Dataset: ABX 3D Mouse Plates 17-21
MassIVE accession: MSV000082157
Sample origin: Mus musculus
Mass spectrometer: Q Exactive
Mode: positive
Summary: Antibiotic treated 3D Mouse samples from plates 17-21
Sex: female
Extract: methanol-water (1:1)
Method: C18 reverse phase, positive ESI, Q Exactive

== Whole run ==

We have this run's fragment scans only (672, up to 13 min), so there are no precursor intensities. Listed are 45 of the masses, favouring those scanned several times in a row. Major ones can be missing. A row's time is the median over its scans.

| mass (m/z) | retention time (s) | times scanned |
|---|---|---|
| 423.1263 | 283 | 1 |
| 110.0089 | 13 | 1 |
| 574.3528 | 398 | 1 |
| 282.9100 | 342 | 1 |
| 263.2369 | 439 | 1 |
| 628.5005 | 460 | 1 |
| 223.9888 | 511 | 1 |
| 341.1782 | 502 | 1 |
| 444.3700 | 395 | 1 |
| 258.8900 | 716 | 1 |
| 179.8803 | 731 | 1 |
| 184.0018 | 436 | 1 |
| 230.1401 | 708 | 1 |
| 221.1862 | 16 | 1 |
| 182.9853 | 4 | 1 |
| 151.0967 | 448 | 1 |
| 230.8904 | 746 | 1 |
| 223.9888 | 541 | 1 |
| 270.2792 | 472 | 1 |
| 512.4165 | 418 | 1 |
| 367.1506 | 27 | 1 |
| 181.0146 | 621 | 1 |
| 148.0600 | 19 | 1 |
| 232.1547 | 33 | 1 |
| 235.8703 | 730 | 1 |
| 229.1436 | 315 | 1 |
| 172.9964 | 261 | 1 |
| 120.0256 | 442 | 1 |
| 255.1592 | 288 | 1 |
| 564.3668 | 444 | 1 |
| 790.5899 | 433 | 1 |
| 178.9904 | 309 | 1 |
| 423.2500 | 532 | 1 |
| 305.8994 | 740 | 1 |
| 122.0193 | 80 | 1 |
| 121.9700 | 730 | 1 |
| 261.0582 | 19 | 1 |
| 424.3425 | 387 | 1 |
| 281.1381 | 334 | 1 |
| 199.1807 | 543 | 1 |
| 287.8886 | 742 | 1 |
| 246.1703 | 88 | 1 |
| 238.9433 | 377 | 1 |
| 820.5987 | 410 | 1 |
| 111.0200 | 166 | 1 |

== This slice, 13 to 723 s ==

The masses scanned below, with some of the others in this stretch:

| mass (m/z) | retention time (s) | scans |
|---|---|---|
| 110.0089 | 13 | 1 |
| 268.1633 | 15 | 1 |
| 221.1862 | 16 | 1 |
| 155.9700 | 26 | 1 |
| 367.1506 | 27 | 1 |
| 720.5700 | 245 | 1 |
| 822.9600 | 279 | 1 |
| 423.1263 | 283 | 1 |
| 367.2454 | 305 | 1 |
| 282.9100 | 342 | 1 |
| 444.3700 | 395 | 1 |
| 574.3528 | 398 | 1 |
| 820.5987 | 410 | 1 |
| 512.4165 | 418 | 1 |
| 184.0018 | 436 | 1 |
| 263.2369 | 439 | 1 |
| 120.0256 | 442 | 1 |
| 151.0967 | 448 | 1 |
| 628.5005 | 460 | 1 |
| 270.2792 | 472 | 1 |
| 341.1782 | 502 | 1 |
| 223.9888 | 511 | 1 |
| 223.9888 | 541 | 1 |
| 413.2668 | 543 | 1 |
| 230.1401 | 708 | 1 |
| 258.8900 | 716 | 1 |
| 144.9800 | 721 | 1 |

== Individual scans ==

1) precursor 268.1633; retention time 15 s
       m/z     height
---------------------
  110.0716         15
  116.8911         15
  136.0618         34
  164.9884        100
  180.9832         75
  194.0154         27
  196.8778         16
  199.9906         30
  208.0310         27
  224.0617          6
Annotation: Ion formula C11H23N3NaO3+; adduct and structure open. Another ion of the same compound would help confirm this. Some main peaks are unassigned, so the spectrum may be mixed.

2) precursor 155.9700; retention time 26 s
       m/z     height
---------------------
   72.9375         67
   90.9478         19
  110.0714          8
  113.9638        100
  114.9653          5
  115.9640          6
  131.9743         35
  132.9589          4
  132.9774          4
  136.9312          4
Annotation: Reads as inorganic or metal-containing ion.

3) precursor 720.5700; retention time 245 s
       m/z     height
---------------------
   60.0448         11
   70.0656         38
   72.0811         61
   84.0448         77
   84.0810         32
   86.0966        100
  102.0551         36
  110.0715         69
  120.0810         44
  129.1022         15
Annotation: No annotation.

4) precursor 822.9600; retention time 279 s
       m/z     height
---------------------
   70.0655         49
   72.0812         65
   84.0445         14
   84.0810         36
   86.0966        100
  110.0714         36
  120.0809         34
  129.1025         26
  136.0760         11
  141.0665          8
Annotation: No annotation.

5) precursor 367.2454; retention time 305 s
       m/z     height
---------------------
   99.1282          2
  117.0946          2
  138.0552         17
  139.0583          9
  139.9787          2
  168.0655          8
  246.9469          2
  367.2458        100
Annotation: Tentative composition C19H36NaO5+. Another ion of the same compound would help confirm this.

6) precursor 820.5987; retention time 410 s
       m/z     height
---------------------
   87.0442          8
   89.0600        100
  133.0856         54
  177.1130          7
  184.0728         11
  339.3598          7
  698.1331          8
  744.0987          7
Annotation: Tentatively CCCCCCCCCCCCOCCOCCOCCOCCOCCOCCOCCOCCOCCOCCOCCOCCOCCOCCO or a related isomer (C40H82O15, [M+NH4]+). Likely class: Organooxygen compounds.
Annotated peaks:
- 177.1130 = C8H17O4+
- 133.0856 = C6H13O3+
- 89.0600 = C4H9O2+
- 87.0442 = C4H7O2+

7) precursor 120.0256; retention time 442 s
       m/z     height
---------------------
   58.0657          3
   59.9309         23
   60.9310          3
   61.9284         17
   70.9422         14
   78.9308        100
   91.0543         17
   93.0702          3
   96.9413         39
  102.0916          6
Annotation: Reads as inorganic or metal-containing ion.

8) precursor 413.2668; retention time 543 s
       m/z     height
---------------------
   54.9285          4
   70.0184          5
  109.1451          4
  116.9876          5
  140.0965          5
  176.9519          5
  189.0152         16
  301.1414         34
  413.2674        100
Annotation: Tentatively Dioctyl Phthalate, CCCCCCCCOC(=O)c1ccccc1C(=O)OCCCCCCCC or a related isomer (C24H38O4, [M+Na]+). Likely class: Benzene and substituted derivatives.
Annotated peaks:
- 413.2674 = C24H38NaO4+ (precursor)
- 301.1414 = C16H22NaO4+
- 189.0152 = C8H6NaO4+

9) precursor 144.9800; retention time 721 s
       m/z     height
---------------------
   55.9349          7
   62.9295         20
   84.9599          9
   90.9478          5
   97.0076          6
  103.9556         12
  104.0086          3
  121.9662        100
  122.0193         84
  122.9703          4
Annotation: Reads as inorganic or metal-containing ion.

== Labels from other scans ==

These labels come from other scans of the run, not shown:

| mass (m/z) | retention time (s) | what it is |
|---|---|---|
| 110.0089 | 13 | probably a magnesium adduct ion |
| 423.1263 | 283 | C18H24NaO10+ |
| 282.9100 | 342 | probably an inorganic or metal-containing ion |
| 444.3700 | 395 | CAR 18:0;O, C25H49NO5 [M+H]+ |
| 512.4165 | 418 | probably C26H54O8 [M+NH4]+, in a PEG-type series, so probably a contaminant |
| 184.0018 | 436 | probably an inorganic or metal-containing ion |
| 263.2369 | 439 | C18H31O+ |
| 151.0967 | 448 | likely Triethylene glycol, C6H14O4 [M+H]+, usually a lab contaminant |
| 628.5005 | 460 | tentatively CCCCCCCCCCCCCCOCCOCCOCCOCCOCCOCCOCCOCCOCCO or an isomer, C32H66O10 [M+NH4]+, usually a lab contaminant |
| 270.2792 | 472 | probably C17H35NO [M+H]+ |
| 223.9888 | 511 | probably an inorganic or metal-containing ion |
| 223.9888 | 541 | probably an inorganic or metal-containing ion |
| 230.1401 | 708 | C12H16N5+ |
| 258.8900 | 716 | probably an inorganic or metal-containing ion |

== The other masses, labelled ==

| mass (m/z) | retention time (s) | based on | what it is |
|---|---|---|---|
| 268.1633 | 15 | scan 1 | probably C11H23N3NaO3+ (the spectrum may be mixed) |
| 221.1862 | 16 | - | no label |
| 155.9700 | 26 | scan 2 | probably an inorganic or metal-containing ion |
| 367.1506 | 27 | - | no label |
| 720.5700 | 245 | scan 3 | no label |
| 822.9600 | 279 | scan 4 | no label |
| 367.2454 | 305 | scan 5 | tentatively C19H36NaO5+ |
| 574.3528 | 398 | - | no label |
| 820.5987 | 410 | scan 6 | tentatively CCCCCCCCCCCCOCCOCCOCCOCCOCCOCCOCCOCCOCCOCCOCCOCCOCCOCCO or an isomer, C40H82O15 [M+NH4]+, usually a lab contaminant |
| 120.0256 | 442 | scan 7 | probably an inorganic or metal-containing ion |
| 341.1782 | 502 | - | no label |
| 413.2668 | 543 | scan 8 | tentatively Dioctyl Phthalate or an isomer, C24H38O4 [M+Na]+, usually a lab contaminant |
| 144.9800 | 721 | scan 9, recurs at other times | probably an inorganic or metal-containing ion (perhaps background, or a peak's tail) |